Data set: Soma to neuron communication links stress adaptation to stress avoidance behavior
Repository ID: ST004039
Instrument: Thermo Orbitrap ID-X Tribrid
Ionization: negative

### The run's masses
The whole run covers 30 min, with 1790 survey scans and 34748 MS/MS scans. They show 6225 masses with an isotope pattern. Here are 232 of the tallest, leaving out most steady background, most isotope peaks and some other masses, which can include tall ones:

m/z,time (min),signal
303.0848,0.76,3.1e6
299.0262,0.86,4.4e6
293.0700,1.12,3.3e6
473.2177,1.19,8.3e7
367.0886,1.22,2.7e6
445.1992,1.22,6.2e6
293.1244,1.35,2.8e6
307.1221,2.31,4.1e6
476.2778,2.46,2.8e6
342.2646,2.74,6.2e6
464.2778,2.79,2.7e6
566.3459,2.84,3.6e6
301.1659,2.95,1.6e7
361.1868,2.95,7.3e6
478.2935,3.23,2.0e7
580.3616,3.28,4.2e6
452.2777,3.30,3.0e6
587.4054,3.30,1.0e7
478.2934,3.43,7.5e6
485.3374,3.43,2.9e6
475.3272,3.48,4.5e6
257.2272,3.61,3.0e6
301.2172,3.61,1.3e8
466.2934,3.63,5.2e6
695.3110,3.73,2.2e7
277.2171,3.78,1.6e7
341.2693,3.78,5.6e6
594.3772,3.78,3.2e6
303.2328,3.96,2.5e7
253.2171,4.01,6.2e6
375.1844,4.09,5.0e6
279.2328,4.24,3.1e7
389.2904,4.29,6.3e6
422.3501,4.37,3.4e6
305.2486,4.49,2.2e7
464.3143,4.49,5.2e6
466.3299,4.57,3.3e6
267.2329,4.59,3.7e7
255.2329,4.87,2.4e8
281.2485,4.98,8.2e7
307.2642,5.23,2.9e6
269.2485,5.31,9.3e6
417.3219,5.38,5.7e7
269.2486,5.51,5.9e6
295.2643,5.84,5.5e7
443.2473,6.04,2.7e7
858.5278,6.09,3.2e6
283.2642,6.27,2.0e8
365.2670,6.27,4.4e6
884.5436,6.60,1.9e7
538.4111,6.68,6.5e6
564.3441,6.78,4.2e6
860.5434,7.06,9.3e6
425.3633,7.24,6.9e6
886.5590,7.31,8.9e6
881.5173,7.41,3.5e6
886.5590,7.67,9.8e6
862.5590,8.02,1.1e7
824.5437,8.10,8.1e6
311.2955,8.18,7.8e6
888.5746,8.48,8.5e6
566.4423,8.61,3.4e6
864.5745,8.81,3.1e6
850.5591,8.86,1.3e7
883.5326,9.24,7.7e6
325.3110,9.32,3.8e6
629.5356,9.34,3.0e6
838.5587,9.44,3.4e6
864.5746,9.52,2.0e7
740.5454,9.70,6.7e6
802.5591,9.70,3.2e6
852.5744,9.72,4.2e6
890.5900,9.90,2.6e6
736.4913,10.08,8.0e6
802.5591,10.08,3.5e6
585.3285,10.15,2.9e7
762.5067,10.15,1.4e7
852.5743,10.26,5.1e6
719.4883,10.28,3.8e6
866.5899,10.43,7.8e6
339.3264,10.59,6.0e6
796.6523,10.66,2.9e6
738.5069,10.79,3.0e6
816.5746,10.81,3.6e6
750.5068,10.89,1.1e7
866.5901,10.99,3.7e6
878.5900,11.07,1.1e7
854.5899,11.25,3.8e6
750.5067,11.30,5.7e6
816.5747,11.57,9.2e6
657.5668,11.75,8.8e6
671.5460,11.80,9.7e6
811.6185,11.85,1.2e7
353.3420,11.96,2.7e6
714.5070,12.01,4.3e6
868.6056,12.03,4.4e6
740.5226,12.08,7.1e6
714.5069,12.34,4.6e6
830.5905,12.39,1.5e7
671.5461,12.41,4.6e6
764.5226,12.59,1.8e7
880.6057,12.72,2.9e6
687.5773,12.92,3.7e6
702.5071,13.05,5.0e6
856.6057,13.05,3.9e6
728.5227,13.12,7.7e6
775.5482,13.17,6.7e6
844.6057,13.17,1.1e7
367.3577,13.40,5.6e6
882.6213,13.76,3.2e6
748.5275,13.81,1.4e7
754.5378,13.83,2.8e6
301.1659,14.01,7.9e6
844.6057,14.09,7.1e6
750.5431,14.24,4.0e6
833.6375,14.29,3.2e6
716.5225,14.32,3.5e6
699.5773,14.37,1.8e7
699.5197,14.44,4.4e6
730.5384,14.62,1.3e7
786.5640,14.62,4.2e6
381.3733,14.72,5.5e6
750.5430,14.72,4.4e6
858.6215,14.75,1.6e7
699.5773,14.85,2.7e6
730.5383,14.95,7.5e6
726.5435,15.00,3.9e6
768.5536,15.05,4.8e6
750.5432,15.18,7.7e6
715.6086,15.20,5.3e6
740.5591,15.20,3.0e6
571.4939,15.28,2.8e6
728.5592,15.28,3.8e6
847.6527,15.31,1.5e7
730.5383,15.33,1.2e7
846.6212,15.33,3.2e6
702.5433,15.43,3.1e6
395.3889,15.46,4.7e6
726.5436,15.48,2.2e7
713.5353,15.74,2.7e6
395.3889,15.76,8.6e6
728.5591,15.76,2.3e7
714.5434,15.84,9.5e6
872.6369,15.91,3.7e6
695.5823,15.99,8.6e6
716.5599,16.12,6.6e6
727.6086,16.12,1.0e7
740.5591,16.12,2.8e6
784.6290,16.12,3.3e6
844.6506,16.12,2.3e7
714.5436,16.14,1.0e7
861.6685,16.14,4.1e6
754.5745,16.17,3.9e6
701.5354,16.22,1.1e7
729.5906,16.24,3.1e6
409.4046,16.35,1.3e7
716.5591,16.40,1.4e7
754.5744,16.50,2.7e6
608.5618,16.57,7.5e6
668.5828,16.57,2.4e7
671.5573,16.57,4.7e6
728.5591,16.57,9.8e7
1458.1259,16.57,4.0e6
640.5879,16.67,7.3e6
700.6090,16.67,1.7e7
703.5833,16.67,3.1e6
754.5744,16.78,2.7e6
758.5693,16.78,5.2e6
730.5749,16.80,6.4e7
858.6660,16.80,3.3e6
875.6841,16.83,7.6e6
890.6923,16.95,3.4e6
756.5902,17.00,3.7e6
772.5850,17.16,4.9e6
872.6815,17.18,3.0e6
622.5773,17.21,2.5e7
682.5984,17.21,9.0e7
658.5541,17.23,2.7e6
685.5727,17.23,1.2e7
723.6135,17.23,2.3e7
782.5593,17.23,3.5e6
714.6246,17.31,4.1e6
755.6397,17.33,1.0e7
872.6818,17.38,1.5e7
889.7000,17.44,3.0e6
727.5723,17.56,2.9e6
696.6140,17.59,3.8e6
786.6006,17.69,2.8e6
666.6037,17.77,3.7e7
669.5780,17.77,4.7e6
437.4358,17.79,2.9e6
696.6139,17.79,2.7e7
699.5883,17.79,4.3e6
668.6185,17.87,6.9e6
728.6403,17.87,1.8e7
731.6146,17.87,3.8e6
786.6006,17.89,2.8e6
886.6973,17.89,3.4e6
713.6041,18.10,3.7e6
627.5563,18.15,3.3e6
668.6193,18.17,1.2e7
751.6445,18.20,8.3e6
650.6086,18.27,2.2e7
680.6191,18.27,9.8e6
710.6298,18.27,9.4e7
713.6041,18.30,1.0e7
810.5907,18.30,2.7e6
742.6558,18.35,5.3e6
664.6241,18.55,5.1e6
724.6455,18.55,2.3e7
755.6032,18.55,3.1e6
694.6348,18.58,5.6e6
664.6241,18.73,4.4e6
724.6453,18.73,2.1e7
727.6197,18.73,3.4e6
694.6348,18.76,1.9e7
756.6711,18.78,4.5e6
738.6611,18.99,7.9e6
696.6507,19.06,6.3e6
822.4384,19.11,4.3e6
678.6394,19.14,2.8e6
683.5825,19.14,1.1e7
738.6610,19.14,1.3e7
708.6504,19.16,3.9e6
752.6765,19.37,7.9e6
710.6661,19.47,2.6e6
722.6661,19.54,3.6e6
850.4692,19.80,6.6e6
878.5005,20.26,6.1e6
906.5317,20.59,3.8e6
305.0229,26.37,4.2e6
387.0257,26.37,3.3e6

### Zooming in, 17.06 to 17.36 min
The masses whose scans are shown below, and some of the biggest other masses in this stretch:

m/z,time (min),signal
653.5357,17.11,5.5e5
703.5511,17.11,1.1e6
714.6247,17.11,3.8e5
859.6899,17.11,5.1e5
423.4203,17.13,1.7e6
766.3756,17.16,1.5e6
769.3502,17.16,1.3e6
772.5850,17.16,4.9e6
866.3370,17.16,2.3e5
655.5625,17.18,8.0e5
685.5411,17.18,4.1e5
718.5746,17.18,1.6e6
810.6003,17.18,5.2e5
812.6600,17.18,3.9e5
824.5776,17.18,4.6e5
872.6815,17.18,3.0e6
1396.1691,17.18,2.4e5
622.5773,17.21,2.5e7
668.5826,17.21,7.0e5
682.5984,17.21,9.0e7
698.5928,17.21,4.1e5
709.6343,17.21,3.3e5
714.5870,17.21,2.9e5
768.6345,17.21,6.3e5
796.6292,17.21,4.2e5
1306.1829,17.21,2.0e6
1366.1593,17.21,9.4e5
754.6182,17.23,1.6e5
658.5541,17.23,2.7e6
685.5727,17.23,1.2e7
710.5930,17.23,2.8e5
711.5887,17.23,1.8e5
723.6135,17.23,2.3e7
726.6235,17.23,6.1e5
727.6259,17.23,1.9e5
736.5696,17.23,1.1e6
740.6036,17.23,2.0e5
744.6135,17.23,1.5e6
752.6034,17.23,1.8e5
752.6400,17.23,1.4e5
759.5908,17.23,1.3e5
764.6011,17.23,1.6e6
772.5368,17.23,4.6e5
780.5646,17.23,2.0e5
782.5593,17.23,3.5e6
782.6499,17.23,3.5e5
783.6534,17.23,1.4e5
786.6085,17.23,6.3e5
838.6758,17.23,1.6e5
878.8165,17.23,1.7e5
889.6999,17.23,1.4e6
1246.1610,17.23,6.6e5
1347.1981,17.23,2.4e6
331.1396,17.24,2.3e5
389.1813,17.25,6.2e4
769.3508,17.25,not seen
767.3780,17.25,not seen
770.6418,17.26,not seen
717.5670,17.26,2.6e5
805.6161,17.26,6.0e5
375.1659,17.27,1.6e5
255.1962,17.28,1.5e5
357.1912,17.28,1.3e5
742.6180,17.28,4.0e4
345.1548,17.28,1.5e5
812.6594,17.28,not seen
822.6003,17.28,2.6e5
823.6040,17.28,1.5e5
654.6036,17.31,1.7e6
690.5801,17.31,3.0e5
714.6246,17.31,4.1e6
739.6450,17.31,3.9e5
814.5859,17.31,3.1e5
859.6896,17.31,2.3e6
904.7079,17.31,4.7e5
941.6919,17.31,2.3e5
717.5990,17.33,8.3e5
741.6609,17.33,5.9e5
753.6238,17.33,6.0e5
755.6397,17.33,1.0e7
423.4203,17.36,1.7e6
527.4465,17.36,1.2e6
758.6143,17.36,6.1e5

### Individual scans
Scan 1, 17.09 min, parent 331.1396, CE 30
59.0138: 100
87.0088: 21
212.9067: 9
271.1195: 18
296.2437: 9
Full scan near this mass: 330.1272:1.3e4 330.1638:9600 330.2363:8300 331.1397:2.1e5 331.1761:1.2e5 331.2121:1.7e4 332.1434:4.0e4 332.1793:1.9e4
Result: Composition C15H23O8-; not identified further.
Assigned peaks:
  59.0138 C2H3O2-
  87.0088 C3H3O3-
  271.1195 C13H19O6- (C2H4O2 lost)

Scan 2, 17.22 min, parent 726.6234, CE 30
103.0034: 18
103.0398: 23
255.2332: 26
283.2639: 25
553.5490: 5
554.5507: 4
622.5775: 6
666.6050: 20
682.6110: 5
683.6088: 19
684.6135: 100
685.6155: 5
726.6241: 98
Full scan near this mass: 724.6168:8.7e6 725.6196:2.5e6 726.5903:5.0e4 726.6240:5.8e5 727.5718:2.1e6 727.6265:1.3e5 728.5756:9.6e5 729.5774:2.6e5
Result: The ion is best explained as C43H84NO7-.
Assigned peaks:
  103.0034 C3H3O4-
  103.0398 C4H7O3-
  255.2332 C16H31O2-
  283.2639 C18H35O2-
  622.5775 C39H76NO4- (C4H8O3 lost)
  666.6050 C41H80NO5- (C2H4O2 lost)
  684.6135 C41H82NO6- (C2H2O lost)
  726.6241 C43H84NO7- precursor

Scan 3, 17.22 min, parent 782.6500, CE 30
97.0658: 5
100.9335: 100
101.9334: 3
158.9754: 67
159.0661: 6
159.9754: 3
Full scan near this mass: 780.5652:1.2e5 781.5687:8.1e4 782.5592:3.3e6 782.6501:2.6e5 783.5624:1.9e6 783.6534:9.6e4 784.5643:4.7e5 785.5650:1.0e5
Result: No formula scored well. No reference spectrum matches. The spectrum may be mixed.

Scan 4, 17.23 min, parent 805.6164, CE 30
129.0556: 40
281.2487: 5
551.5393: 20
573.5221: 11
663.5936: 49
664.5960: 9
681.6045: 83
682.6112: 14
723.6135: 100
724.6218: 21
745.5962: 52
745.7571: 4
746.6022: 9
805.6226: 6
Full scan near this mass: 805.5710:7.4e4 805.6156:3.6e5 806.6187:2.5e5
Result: Neutral losses: C2H4O2 to 745.5962. No formula scored well. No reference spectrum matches.

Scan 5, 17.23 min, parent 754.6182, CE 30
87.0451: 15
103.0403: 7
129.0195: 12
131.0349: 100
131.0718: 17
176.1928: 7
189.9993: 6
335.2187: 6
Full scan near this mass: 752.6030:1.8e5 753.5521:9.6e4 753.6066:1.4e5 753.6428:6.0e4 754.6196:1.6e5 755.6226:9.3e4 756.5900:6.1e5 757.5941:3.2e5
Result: Best ion formula, uncertain: C44H84NO8-. This ion alone may not settle the call.
Assigned peaks:
  87.0451 C4H7O2-
  103.0403 C4H7O3-
  129.0195 C5H5O4-
  131.0349 C5H7O4-
  131.0718 C6H11O3-
  189.9993 C5H4NO7-

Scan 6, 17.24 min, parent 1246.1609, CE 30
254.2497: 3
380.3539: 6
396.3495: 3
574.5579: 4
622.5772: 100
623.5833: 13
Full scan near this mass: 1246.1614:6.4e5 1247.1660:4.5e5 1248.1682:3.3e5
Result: Best ion formula, uncertain: C78H153N2O8-. Some main peaks are unassigned, so the spectrum may be mixed.

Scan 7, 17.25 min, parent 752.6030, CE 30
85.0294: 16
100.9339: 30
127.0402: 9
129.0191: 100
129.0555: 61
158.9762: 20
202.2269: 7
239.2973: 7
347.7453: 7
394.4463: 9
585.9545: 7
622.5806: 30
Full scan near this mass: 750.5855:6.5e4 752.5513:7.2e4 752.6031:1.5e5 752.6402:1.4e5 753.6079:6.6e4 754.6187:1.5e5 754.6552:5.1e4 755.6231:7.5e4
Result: Best ion formula, uncertain: C44H82NO8-. The spectrum may be mixed.
Assigned peaks:
  85.0294 C4H5O2-
  127.0402 C6H7O3-
  129.0191 C5H5O4-
  129.0555 C6H9O3-

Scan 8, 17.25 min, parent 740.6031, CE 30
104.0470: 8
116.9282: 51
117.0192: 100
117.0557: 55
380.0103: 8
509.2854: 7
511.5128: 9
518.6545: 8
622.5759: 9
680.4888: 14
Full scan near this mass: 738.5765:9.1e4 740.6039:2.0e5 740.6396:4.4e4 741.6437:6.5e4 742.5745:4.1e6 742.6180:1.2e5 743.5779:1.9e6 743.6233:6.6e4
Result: No formula scored well. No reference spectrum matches.

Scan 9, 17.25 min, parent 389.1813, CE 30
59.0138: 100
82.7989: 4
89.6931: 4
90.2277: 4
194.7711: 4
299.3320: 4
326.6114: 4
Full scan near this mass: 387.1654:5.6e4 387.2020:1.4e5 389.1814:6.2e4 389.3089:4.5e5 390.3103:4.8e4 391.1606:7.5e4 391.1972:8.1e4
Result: Best ion formula, uncertain: C18H29O9-. The spectrum may be mixed.
Assigned peaks:
  59.0138 C2H3O2-

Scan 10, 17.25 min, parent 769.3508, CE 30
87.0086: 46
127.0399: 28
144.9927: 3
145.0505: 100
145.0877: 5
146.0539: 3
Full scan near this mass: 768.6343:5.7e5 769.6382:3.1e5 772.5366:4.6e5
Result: No formula scored well. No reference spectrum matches.

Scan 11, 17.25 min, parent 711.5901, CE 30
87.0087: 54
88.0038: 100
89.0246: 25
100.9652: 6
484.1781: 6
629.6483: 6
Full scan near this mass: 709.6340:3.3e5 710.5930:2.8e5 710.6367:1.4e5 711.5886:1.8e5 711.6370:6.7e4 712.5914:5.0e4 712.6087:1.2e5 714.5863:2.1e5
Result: Ranked ion formulas (unconfirmed): C41H79N2O7- 0.18. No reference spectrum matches.

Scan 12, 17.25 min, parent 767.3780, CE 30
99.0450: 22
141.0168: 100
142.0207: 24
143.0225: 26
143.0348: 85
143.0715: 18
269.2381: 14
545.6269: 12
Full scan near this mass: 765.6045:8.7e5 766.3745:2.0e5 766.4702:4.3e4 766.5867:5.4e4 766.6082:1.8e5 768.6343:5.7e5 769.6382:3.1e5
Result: No formula scored well. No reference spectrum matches.

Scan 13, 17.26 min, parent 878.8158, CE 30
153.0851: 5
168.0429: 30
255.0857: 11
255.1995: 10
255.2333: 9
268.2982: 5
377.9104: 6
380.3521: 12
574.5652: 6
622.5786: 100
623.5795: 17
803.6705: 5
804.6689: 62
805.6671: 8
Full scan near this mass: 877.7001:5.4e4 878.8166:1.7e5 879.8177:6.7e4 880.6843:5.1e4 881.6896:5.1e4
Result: Best ion formula, uncertain: C55H108NO6-. A better scan would help confirm this.
Assigned peaks:
  168.0429 C8H8O4-•
  255.2333 C16H31O2-
  380.3521 C24H46NO2-
  622.5786 C39H76NO4-

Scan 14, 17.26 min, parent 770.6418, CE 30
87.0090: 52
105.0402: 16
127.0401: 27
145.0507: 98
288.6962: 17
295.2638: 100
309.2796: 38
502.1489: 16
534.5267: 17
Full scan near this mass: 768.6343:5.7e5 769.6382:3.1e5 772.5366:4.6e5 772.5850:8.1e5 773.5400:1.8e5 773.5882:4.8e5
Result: No formula scored well. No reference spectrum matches.

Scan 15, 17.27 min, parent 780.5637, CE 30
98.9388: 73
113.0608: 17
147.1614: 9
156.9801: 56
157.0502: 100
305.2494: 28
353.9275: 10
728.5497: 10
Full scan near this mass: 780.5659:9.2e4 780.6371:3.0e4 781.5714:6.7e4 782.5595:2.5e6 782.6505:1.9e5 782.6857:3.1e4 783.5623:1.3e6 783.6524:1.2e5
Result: No formula scored well. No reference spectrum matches.

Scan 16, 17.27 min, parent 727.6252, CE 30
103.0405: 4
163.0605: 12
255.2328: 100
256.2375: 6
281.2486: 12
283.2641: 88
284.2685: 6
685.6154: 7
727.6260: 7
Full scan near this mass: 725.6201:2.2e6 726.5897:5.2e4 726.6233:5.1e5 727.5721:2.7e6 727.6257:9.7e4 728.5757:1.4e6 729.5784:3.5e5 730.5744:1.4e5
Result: Ranked ion formulas (unconfirmed): C47H83O5- 0.30. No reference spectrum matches. The spectrum may be mixed.

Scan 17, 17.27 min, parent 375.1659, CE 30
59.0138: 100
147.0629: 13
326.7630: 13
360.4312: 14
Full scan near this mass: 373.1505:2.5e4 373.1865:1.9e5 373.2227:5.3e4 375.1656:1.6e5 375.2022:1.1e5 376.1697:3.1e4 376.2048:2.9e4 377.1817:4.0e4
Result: Best ion formula, uncertain: C17H27O9-. A better scan would help confirm this.
Assigned peaks:
  59.0138 C2H3O2-

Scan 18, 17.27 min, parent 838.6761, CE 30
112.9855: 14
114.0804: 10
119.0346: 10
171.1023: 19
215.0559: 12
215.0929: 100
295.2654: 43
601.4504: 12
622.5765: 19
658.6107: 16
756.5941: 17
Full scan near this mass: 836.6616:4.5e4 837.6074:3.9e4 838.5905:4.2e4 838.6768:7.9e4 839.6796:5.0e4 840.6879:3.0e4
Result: No formula scored well. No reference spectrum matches.

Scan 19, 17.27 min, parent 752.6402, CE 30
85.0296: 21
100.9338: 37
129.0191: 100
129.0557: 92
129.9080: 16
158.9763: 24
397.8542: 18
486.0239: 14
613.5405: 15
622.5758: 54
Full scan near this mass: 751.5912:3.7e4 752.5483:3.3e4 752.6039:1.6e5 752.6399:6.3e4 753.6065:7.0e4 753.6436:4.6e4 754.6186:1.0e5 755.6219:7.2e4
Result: No formula scored well. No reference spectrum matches. The spectrum may be mixed.

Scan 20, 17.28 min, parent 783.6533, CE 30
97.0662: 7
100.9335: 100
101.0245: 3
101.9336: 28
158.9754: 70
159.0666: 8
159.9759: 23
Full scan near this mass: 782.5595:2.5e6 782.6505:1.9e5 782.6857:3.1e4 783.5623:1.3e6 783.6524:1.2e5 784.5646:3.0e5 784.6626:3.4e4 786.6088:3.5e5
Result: No formula scored well. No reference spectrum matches. The spectrum may be mixed.

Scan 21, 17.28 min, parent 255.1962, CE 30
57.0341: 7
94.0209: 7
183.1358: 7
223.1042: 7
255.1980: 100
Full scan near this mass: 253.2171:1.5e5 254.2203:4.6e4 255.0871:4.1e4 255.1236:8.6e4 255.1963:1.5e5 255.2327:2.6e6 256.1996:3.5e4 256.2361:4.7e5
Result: Best ion formula, uncertain: C15H27O3-. The spectrum may be mixed.

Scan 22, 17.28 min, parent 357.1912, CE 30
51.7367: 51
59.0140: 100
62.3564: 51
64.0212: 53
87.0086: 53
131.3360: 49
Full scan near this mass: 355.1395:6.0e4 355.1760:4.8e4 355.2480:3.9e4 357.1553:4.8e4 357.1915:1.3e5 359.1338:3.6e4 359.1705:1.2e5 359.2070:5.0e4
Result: Composition C18H29O7-; not identified further. Some main peaks are unassigned, so the spectrum may be mixed.

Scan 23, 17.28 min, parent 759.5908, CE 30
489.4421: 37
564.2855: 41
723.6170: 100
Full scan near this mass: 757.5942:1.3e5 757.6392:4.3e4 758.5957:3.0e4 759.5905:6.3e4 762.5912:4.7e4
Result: Composition C44H84ClO7-; not identified further. This ion alone may not settle the call.

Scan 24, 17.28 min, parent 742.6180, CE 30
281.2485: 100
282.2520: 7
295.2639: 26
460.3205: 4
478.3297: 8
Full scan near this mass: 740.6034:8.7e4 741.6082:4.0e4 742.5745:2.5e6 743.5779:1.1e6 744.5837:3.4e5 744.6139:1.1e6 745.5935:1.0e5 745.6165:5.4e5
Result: Best ion formula, uncertain: C43H84NO8-. This ion alone may not settle the call. The spectrum may be mixed.
Assigned peaks:
  281.2485 C18H33O2-
  295.2639 C19H35O2-

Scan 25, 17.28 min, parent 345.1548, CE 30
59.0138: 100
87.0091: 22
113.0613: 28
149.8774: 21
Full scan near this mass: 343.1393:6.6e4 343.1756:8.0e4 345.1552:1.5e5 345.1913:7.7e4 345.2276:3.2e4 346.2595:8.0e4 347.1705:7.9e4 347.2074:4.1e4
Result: Best ion formula, uncertain: C16H25O8-.
Assigned peaks:
  59.0138 C2H3O2-
  87.0091 C3H3O3-
  113.0613 C6H9O2-

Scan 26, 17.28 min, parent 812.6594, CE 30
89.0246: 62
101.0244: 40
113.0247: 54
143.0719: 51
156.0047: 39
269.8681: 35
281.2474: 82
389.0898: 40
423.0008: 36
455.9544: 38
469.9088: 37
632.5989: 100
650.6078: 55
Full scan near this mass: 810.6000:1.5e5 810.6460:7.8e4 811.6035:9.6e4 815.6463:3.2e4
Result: Probably HexCer 41:1;O3, C47H91NO9, as [M-H]-.
Assigned peaks:
  89.0246 C3H5O3-
  101.0244 C4H5O3-
  113.0247 C5H5O3-
  143.0719 C7H11O3-
  632.5989 C41H78NO3- (C6H12O6 lost)
  650.6078 C41H80NO4- (C6H10O5 lost)

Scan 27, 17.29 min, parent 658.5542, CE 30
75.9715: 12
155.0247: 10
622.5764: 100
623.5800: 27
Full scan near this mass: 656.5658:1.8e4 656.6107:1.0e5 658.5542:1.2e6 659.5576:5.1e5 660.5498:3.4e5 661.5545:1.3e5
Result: Reads as inorganic or metal-containing ion.

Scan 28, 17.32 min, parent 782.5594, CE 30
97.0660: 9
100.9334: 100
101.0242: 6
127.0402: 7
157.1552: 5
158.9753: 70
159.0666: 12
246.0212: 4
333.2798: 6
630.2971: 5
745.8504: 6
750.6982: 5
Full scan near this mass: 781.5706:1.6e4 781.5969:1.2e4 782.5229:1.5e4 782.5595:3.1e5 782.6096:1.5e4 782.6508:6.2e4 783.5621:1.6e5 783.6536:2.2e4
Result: No formula scored well. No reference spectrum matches.

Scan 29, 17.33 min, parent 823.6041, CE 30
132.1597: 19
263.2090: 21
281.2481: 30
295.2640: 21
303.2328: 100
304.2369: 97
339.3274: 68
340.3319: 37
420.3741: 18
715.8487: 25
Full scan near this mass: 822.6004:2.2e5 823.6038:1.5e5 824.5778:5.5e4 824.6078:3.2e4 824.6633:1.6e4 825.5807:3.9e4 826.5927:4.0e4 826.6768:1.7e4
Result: Probably PE 42:4, C47H86NO8P, as [M-H]-. What was isolated is the M+1 isotope of that ion.

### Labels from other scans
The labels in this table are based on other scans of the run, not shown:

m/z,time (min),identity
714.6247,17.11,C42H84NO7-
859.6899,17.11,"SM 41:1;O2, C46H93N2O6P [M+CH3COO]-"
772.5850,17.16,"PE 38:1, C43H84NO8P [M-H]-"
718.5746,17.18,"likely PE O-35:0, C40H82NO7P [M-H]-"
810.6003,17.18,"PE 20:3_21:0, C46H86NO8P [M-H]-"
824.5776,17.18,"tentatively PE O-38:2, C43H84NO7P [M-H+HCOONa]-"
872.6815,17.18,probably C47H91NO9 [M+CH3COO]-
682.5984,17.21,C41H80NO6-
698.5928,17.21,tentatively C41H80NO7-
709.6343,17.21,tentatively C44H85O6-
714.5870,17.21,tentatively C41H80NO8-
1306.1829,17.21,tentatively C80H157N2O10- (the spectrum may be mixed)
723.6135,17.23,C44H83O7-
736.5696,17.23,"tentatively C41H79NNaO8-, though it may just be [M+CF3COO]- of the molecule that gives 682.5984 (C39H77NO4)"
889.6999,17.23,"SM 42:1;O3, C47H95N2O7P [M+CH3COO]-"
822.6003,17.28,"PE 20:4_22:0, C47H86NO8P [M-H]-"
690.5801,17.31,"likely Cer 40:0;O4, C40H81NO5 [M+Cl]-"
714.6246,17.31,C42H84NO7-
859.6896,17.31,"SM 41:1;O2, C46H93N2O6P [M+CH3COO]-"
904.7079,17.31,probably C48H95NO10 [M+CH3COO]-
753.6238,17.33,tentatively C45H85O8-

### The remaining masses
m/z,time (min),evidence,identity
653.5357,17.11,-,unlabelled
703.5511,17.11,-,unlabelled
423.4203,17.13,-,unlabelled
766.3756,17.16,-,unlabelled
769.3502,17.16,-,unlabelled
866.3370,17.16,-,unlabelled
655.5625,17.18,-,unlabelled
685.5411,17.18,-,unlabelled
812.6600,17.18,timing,probably [M-H]- of the molecule that gives 872.6815 (C47H91NO9)
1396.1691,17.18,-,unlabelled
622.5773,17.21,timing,probably [M-H]- of the molecule that gives 682.5984 (C39H77NO4)
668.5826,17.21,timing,probably [M+HCOO]- of the molecule that gives 682.5984 (C39H77NO4)
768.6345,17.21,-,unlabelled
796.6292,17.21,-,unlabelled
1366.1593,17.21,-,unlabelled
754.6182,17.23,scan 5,tentatively C44H84NO8-
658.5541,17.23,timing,probably [M+Cl]- of the molecule that gives 682.5984 (C39H77NO4)
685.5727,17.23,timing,probably [M+NO3]- of the molecule that gives 682.5984 (C39H77NO4)
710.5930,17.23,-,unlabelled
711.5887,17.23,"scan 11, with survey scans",probably an isotope peak of 710.5930
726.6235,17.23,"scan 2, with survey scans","probably an isotope peak of 723.6135, and not the ion that its scan alone suggests"
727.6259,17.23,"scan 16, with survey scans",probably an isotope peak of 723.6135
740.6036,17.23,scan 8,unlabelled
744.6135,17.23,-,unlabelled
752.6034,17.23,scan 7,tentatively C44H82NO8- (the spectrum may be mixed)
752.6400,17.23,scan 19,unlabelled
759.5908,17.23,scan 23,probably C44H84ClO7-
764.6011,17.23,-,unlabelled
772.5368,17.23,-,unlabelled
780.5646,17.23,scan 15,unlabelled
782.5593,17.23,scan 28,unlabelled
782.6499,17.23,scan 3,unlabelled
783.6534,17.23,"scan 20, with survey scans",probably an isotope peak of 782.6499
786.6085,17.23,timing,probably [M+NO3]- of the molecule that gives 723.6135 (C44H84O7)
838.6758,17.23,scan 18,unlabelled
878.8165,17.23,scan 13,tentatively C55H108NO6-
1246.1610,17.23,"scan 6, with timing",probably [2M-H]- of the molecule that gives 682.5984 (C39H77NO4)
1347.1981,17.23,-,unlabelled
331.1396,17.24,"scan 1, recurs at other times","C15H23O8- (perhaps background, or a peak's tail)"
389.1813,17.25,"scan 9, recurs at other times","tentatively C18H29O9- (the spectrum may be mixed) (perhaps background, or a peak's tail)"
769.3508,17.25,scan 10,unlabelled
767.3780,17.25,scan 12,unlabelled
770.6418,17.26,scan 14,unlabelled
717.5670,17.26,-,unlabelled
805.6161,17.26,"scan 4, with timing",probably [M-H+CH3COONa]- of the molecule that gives 723.6135 (C44H84O7)
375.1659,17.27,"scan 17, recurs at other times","tentatively C17H27O9- (perhaps background, or a peak's tail)"
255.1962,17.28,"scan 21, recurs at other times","tentatively C15H27O3- (the spectrum may be mixed) (perhaps background, or a peak's tail)"
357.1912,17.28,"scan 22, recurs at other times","probably C18H29O7- (the spectrum may be mixed) (perhaps background, or a peak's tail)"
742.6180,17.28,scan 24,tentatively C43H84NO8- (the spectrum may be mixed)
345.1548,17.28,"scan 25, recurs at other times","tentatively C16H25O8- (perhaps background, or a peak's tail)"
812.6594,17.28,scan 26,"likely HexCer 41:1;O3, C47H91NO9 [M-H]- (not in the survey scan, so doubtful)"
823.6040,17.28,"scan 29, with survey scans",probably an isotope peak of 822.6003
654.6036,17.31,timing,probably [M-H]- of the molecule that gives 690.5801 (likely Cer 40:0;O4)
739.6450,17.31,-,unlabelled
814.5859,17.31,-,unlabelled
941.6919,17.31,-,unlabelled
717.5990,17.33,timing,probably [M+NO3]- of the molecule that gives 690.5801 (likely Cer 40:0;O4)
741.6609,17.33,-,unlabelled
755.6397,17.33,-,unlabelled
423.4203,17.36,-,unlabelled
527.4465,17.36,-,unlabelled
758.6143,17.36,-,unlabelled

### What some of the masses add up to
- At 17.18 min, 2 masses probably come from one molecule, C47H91NO9: 872.6815 [M+CH3COO]- and 812.6600 [M-H]-.
- At 17.21 min, 6 masses probably come from one molecule, C39H77NO4: 682.5984 [M+CH3COO]-, 622.5773 [M-H]-, 668.5826 [M+HCOO]-, 658.5541 [M+Cl]-, 685.5727 [M+NO3]- and 1246.1610 [2M-H]-.
- At 17.23 min, 3 masses probably come from one molecule, C44H84O7: 723.6135 [M-H]-, 786.6085 [M+NO3]- and 805.6161 [M-H+CH3COONa]-.
- At 17.31 min, 3 masses probably come from one molecule, likely Cer 40:0;O4 (C40H81NO5): 690.5801 [M+Cl]-, 654.6036 [M-H]- and 717.5990 [M+NO3]-.